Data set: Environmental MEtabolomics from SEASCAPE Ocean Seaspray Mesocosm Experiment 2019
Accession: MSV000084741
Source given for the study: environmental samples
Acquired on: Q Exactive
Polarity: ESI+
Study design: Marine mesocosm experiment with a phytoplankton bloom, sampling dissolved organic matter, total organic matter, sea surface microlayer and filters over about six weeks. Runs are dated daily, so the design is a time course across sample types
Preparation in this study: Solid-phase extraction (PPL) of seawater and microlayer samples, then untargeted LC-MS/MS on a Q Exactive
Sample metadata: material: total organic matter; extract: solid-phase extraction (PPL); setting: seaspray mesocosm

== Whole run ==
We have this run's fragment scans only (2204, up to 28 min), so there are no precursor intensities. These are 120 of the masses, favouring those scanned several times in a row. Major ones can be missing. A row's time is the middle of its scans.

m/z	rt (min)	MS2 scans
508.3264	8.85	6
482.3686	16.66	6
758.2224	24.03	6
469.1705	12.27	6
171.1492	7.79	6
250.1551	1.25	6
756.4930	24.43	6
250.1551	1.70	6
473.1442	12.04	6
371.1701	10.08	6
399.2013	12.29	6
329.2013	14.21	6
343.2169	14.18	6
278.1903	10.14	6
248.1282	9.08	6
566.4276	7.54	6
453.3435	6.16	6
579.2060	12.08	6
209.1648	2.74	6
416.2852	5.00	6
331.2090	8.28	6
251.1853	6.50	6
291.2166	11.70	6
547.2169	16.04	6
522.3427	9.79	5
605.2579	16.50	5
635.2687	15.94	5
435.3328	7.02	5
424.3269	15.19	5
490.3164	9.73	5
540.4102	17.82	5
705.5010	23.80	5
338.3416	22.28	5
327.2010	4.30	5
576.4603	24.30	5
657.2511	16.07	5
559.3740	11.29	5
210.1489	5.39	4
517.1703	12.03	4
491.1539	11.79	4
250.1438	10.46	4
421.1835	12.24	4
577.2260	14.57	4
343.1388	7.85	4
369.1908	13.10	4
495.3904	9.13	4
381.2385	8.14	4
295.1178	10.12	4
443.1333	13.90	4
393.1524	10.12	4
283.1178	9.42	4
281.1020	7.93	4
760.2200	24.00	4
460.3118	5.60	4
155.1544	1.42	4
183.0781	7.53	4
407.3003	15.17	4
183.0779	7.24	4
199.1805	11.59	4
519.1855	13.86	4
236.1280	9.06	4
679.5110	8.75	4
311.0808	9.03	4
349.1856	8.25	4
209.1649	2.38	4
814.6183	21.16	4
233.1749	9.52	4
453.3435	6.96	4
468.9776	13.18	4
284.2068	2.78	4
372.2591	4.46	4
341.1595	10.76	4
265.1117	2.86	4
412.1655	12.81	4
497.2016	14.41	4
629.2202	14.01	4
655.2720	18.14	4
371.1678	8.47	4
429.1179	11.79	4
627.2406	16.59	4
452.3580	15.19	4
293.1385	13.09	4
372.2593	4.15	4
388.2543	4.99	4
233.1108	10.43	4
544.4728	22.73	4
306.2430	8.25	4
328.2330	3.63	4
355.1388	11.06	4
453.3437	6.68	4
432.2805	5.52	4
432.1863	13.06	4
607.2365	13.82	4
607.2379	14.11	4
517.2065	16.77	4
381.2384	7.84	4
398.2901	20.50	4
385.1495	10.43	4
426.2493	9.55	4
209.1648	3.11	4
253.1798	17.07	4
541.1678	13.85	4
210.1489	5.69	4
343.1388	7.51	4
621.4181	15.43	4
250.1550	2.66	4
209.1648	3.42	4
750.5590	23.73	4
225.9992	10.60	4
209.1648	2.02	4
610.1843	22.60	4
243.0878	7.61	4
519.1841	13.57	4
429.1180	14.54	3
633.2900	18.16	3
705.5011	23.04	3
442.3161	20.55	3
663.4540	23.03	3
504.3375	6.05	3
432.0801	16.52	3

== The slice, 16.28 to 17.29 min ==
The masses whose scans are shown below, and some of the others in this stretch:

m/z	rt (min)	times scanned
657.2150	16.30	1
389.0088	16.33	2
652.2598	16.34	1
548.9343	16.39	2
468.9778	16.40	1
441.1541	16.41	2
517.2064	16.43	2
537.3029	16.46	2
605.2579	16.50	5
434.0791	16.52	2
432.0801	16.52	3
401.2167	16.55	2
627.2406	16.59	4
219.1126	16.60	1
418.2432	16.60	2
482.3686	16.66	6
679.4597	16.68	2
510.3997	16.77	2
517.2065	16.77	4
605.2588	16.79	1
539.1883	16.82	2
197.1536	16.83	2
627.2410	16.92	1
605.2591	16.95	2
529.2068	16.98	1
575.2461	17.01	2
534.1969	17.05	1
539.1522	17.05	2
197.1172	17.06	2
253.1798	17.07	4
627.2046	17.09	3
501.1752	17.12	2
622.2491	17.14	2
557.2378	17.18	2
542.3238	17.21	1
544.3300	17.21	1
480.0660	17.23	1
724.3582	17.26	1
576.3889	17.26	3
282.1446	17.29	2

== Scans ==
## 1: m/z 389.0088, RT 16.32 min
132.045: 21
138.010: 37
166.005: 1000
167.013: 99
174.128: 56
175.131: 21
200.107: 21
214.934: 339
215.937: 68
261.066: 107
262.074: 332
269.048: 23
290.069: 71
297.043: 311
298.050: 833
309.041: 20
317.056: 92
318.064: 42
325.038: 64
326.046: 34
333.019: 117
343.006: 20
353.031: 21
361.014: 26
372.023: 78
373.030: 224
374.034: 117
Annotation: Ion C18H11Cl2N2O4+, likely [M+H]+ of C18H10Cl2N2O4; structure open. Estimated probability 0.93.
Annotated peaks: 333.019 = C16H11Cl2N2O2+ (C2O2 lost); 325.038 = C17H10ClN2O3+ (CHClO lost); 298.050 = C16H11ClN2O2+•; 297.043 = C16H10ClN2O2+ (C2HClO2 lost); 262.074 = C16H10N2O2+•; 261.066 = C16H9N2O2+; 166.005 = C8H5ClNO+

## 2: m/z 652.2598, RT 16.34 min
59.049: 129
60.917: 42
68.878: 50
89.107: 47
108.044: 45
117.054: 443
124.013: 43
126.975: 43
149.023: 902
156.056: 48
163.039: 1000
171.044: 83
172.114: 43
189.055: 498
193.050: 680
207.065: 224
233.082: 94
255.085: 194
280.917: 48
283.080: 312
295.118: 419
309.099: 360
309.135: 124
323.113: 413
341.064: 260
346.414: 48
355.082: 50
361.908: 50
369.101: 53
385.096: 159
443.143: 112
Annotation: Composition C31H42NO14+; not identified further. Estimated probability 0.95.
Annotated peaks: 443.143 = C19H25NO11+•; 385.096 = C13H21O13+; 355.082 = C19H15O7+; 323.113 = C16H19O7+; 309.099 = C18H15NO4+•; 295.118 = C15H19O6+; 283.080 = C13H15O7+; 207.065 = C11H11O4+; 193.050 = C10H9O4+; 189.055 = C11H9O3+; 171.044 = C11H7O2+; 163.039 = C9H7O3+; 149.023 = C8H5O3+; 117.054 = C5H9O3+; 59.049 = C3H7O+

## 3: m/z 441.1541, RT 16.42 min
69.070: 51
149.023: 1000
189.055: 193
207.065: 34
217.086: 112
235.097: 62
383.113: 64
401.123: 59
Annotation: Composition C24H25O8+; not identified further. Estimated probability 0.94.
Annotated peaks: 401.123 = C21H21O8+ (C3H4 lost); 383.113 = C21H19O7+ (C3H6O lost); 235.097 = C13H15O4+; 217.086 = C13H13O3+; 189.055 = C11H9O3+; 149.023 = C8H5O3+; 69.070 = C5H9+

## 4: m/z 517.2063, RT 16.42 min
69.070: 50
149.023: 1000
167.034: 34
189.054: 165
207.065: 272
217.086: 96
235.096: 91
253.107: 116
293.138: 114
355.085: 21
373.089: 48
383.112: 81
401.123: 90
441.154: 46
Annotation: Best ion formula, uncertain: C27H33O10+. Estimated probability 0.81.
Annotated peaks: 441.154 = C24H25O8+ (C3H8O2 lost); 401.123 = C21H21O8+; 383.112 = C21H19O7+; 293.138 = C16H21O5+; 253.107 = C13H17O5+; 235.096 = C13H15O4+; 217.086 = C13H13O3+; 207.065 = C11H11O4+; 189.054 = C11H9O3+; 149.023 = C8H5O3+; 69.070 = C5H9+

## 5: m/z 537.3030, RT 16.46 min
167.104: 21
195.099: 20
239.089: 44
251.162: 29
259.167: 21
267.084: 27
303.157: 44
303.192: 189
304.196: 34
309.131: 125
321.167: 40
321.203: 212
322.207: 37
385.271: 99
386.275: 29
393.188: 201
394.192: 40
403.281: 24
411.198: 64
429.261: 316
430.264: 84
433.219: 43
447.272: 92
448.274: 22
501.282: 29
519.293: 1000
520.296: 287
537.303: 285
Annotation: Ion C27H46NaO9+, likely [M+Na]+ of C27H46O9; structure open. Estimated probability 0.98.
Annotated peaks: 537.303 = precursor; 519.293 = C27H44NaO8+ (H2O lost); 447.272 = C24H40NaO6+ (C3H6O3 lost); 433.219 = C22H34NaO7+; 429.261 = C24H38NaO5+; 411.198 = C19H32NaO8+; 393.188 = C19H30NaO7+; 385.271 = C23H38NaO3+; 321.203 = C17H30NaO4+; 321.167 = C16H26NaO5+; 309.131 = C14H22NaO6+; 303.192 = C17H28NaO3+; 303.157 = C16H24NaO4+; 239.089 = C10H16NaO5+

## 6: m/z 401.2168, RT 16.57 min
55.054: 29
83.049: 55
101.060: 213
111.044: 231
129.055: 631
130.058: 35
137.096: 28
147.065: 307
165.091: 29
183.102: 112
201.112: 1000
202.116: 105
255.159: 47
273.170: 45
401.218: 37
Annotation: Composition C20H33O8+; not identified further. Estimated probability 1.00. Class: Carboxylic acids and derivatives.
Annotated peaks: 401.218 = precursor; 273.170 = C14H25O5+; 255.159 = C14H23O4+; 201.112 = C10H17O4+; 183.102 = C10H15O3+; 147.065 = C6H11O4+; 129.055 = C6H9O3+; 111.044 = C6H7O2+; 101.060 = C5H9O2+; 83.049 = C5H7O+

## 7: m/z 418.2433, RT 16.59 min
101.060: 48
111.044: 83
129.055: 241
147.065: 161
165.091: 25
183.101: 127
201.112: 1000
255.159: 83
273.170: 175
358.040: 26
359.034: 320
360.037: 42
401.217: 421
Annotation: Composition C20H36NO8+; not identified further. Estimated probability 1.00.
Annotated peaks: 401.217 = C20H33O8+ (NH3 lost); 273.170 = C14H25O5+; 255.159 = C14H23O4+; 201.112 = C10H17O4+; 183.101 = C10H15O3+; 147.065 = C6H11O4+; 129.055 = C6H9O3+; 111.044 = C6H7O2+; 101.060 = C5H9O2+

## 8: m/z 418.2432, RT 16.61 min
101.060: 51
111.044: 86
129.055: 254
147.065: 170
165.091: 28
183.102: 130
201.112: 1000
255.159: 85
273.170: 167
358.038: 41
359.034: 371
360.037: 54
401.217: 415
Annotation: Composition C20H36NO8+; not identified further. Estimated probability 1.00.
Annotated peaks: 401.217 = C20H33O8+ (NH3 lost); 273.170 = C14H25O5+; 255.159 = C14H23O4+; 201.112 = C10H17O4+; 183.102 = C10H15O3+; 147.065 = C6H11O4+; 129.055 = C6H9O3+; 111.044 = C6H7O2+; 101.060 = C5H9O2+

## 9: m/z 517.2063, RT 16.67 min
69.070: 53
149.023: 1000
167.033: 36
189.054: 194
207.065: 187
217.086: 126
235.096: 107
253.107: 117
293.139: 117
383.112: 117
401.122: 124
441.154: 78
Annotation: Best ion formula, uncertain: C27H33O10+. Estimated probability 0.81.
Annotated peaks: 441.154 = C24H25O8+ (C3H8O2 lost); 401.122 = C21H21O8+; 383.112 = C21H19O7+; 293.139 = C16H21O5+; 253.107 = C13H17O5+; 235.096 = C13H15O4+; 217.086 = C13H13O3+; 207.065 = C11H11O4+; 189.054 = C11H9O3+; 149.023 = C8H5O3+; 69.070 = C5H9+

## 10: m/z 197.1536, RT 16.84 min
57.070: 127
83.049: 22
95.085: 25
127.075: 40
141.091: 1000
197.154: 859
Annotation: Composition C12H21O2+; not identified further. Estimated probability 1.00.
Annotated peaks: 197.154 = precursor; 141.091 = C8H13O2+ (C4H8 lost); 127.075 = C7H11O2+ (C5H10 lost); 57.070 = C4H9+

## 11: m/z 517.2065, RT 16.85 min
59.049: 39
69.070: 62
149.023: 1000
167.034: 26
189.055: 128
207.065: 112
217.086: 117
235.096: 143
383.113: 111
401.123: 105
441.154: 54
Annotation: Best ion formula, uncertain: C27H33O10+. Estimated probability 0.81.
Annotated peaks: 441.154 = C24H25O8+ (C3H8O2 lost); 401.123 = C21H21O8+; 383.113 = C21H19O7+; 235.096 = C13H15O4+; 217.086 = C13H13O3+; 207.065 = C11H11O4+; 189.055 = C11H9O3+; 149.023 = C8H5O3+; 69.070 = C5H9+

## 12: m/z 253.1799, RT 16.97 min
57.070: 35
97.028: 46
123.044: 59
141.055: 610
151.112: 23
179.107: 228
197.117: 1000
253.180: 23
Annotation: Ion C15H25O3+, likely [M+H]+ of C15H24O3; structure open. Estimated probability 0.94.
Chance of each structure for C15H24O3 [M+H]+: 5,7-ditert-butyl-8-oxabicyclo[3.2.1]octane-3,6-dione, CC(C)(C)C1C(=O)C2(C(C)(C)C)CC(=O)CC1O2: 9%; CC(C)(C)CC(=O)C=CC=CC(=O)OC(C)(C)C (in silico): 4%; something else: 87%
Annotated peaks: 253.180 = precursor; 197.117 = C11H17O3+ (C4H8 lost); 179.107 = C11H15O2+ (C4H10O lost); 141.055 = C7H9O3+; 123.044 = C7H7O2+; 97.028 = C5H5O2+

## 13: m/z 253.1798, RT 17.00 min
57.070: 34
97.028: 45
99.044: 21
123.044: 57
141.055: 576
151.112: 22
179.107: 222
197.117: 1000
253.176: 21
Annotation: Ion C15H25O3+, likely [M+H]+ of C15H24O3; structure open. Estimated probability 0.95.
Chance of each structure for C15H24O3 [M+H]+: 5,7-ditert-butyl-8-oxabicyclo[3.2.1]octane-3,6-dione, CC(C)(C)C1C(=O)C2(C(C)(C)C)CC(=O)CC1O2: 9%; CC(C)(C)CC(=O)C=CC=CC(=O)OC(C)(C)C (in silico): 4%; something else: 87%
Annotated peaks: 197.117 = C11H17O3+ (C4H8 lost); 179.107 = C11H15O2+ (C4H10O lost); 141.055 = C7H9O3+; 123.044 = C7H7O2+; 97.028 = C5H5O2+

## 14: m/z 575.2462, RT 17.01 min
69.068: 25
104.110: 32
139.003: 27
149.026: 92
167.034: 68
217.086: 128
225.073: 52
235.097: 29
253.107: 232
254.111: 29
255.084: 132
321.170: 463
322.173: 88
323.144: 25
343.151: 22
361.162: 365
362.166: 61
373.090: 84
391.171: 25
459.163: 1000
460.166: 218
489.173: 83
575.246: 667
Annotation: Ion C28H40NaO11+, likely [M+Na]+ of C28H40O11; structure open. Estimated probability 0.95.
Annotated peaks: 575.246 = precursor; 489.173 = C23H30NaO10+ (C5H10O lost); 459.163 = C22H28NaO9+; 373.090 = C17H18NaO8+; 361.162 = C18H26NaO6+; 321.170 = C18H25O5+; 255.084 = C10H16NaO6+; 253.107 = C13H17O5+; 225.073 = C9H14NaO5+; 217.086 = C13H13O3+; 167.034 = C8H7O4+

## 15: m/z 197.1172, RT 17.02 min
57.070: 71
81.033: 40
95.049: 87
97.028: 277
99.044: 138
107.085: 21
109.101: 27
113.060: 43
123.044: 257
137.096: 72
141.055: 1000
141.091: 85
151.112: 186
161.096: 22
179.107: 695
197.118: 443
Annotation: Composition C11H17O3+; not identified further. Estimated probability 1.00.
Annotated peaks: 197.118 = precursor; 179.107 = C11H15O2+ (H2O lost); 151.112 = C10H15O+ (CH2O2 lost); 141.091 = C8H13O2+ (C3H4O lost); 141.055 = C7H9O3+ (C4H8 lost); 137.096 = C9H13O+ (C2H4O2 lost); 123.044 = C7H7O2+ (C4H10O lost); 113.060 = C6H9O2+ (C5H8O lost); 99.044 = C5H7O2+ (C6H10O lost); 97.028 = C5H5O2+; 95.049 = C6H7O+; 81.033 = C5H5O+; 57.070 = C4H9+

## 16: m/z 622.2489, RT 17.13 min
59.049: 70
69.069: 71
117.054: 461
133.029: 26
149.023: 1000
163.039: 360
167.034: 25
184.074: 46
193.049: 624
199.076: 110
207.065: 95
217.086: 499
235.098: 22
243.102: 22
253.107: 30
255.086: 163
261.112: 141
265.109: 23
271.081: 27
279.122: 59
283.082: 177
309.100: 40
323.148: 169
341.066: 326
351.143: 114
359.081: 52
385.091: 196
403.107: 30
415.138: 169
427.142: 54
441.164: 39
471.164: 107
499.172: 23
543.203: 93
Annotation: Ion C30H40NO13+, likely [M+NH4]+ of C30H36O13; structure open. Estimated probability 0.97. Class: Carboxylic acids and derivatives.
Annotated peaks: 471.164 = C25H27O9+; 415.138 = C22H23O8+; 385.091 = C20H17O8+; 359.081 = C11H19O13+; 351.143 = C18H23O7+; 341.066 = C18H13O7+; 323.148 = C17H23O6+; 283.082 = C13H15O7+; 279.122 = C15H19O5+; 261.112 = C15H17O4+; 255.086 = C12H15O6+; 217.086 = C13H13O3+; 207.065 = C11H11O4+; 199.076 = C13H11O2+; 193.049 = C10H9O4+; 163.039 = C9H7O3+; 149.023 = C8H5O3+; 117.054 = C5H9O3+; 69.069 = C5H9+; 59.049 = C3H7O+

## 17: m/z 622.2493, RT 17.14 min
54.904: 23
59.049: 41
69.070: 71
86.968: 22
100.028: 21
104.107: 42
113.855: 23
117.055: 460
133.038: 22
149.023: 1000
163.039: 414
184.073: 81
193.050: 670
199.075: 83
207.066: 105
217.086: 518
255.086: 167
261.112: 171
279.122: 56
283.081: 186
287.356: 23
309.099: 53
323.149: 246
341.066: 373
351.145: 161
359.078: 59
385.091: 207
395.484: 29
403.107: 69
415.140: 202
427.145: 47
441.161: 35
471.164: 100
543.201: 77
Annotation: Ion C30H40NO13+, likely [M+NH4]+ of C30H36O13; structure open. Estimated probability 0.97. Class: Carboxylic acids and derivatives.
Annotated peaks: 471.164 = C25H27O9+; 427.145 = C16H27O13+; 415.140 = C22H23O8+; 385.091 = C20H17O8+; 341.066 = C18H13O7+; 323.149 = C17H23O6+; 283.081 = C13H15O7+; 279.122 = C15H19O5+; 261.112 = C15H17O4+; 255.086 = C12H15O6+; 217.086 = C13H13O3+; 207.066 = C11H11O4+; 199.075 = C13H11O2+; 193.050 = C10H9O4+; 163.039 = C9H7O3+; 149.023 = C8H5O3+; 117.055 = C5H9O3+; 69.070 = C5H9+; 59.049 = C3H7O+

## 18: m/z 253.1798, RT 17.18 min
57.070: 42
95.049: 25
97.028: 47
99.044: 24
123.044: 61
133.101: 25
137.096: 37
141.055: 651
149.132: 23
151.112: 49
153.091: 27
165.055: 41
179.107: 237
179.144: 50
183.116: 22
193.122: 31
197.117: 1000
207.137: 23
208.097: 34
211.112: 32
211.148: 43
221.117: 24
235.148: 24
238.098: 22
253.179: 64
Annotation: Composition C15H25O3+; not identified further. Estimated probability 1.00.
Annotated peaks: 253.179 = precursor; 197.117 = C11H17O3+ (C4H8 lost); 179.144 = C12H19O+ (C3H6O2 lost); 179.107 = C11H15O2+ (C4H10O lost); 151.112 = C10H15O+; 141.055 = C7H9O3+; 123.044 = C7H7O2+; 97.028 = C5H5O2+; 57.070 = C4H9+

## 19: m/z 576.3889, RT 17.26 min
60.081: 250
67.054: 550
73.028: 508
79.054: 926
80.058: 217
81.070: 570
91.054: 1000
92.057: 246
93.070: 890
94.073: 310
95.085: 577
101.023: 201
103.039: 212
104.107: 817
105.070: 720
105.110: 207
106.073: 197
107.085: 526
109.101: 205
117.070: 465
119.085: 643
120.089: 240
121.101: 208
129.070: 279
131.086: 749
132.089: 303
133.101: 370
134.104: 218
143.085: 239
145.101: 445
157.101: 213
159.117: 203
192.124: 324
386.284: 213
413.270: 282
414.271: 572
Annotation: Composition C33H54NO7+; not identified further. Estimated probability 0.91.
Annotated peaks: 413.270 = C26H37O4+; 192.124 = C8H18NO4+; 159.117 = C12H15+; 157.101 = C12H13+; 145.101 = C11H13+; 143.085 = C11H11+; 133.101 = C10H13+; 131.086 = C10H11+; 129.070 = C10H9+; 121.101 = C9H13+; 119.085 = C9H11+; 117.070 = C9H9+; 109.101 = C8H13+; 107.085 = C8H11+; 105.070 = C8H9+; 104.107 = C5H14NO+; 103.039 = C4H7O3+; 101.023 = C4H5O3+; 95.085 = C7H11+; 93.070 = C7H9+; 91.054 = C7H7+; 81.070 = C6H9+; 79.054 = C6H7+; 73.028 = C3H5O2+; 67.054 = C5H7+; 60.081 = C3H10N+

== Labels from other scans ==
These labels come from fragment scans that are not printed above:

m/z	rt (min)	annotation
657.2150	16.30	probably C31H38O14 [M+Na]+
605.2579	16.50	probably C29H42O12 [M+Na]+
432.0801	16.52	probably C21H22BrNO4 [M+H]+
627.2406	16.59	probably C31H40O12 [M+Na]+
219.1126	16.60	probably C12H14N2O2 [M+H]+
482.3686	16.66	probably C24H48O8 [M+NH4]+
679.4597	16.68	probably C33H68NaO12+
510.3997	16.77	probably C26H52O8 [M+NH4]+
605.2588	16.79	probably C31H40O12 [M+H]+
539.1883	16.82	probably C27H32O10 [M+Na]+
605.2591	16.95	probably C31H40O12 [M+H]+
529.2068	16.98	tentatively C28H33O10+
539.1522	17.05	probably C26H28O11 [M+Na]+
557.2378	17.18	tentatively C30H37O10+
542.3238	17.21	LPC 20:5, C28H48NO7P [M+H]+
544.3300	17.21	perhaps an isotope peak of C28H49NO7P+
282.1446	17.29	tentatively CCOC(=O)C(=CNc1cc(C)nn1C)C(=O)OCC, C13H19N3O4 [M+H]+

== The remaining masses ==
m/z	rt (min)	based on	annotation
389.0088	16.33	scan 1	probably C18H10Cl2N2O4 [M+H]+
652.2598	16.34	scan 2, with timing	probably [M+NH4]+ of the molecule that gives 657.2150 (C31H38O14)
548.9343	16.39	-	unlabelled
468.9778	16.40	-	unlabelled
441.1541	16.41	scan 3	C24H25O8+
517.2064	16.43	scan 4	tentatively C27H33O10+
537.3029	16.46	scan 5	probably C27H46O9 [M+Na]+
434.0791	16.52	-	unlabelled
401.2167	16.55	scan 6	C20H33O8+
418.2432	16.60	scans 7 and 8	C20H36NO8+
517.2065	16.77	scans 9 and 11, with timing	probably [M+H]+ of the molecule that gives 539.1883 (C27H32O10)
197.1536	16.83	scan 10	C12H21O2+
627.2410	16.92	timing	probably [M+Na]+ of the molecule that gives 605.2591 (C31H40O12)
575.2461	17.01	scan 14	probably C28H40O11 [M+Na]+
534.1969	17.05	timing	probably [M+NH4]+ of the molecule that gives 539.1522 (C26H28O11)
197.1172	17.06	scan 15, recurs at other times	C11H17O3+ (perhaps background, or a peak's tail)
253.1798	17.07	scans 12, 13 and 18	probably C15H24O3 [M+H]+
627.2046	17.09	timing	probably [M+Na]+ of the molecule that gives 622.2491 (C30H36O13)
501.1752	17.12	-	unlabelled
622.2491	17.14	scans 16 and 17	probably C30H36O13 [M+NH4]+
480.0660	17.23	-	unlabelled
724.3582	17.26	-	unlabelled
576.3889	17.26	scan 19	C33H54NO7+

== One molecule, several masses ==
- At 16.30 min, 2 masses probably come from one molecule, C31H38O14: 657.2150 [M+Na]+ and 652.2598 [M+NH4]+.
- At 16.82 min, 2 masses probably come from one molecule, C27H32O10: 539.1883 [M+Na]+ and 517.2065 [M+H]+.
- At 16.95 min, 2 masses probably come from one molecule, C31H40O12: 605.2591 [M+H]+ and 627.2410 [M+Na]+.
- At 17.05 min, 2 masses probably come from one molecule, C26H28O11: 539.1522 [M+Na]+ and 534.1969 [M+NH4]+.
- At 17.14 min, 2 masses probably come from one molecule, C30H36O13: 622.2491 [M+NH4]+ and 627.2046 [M+Na]+.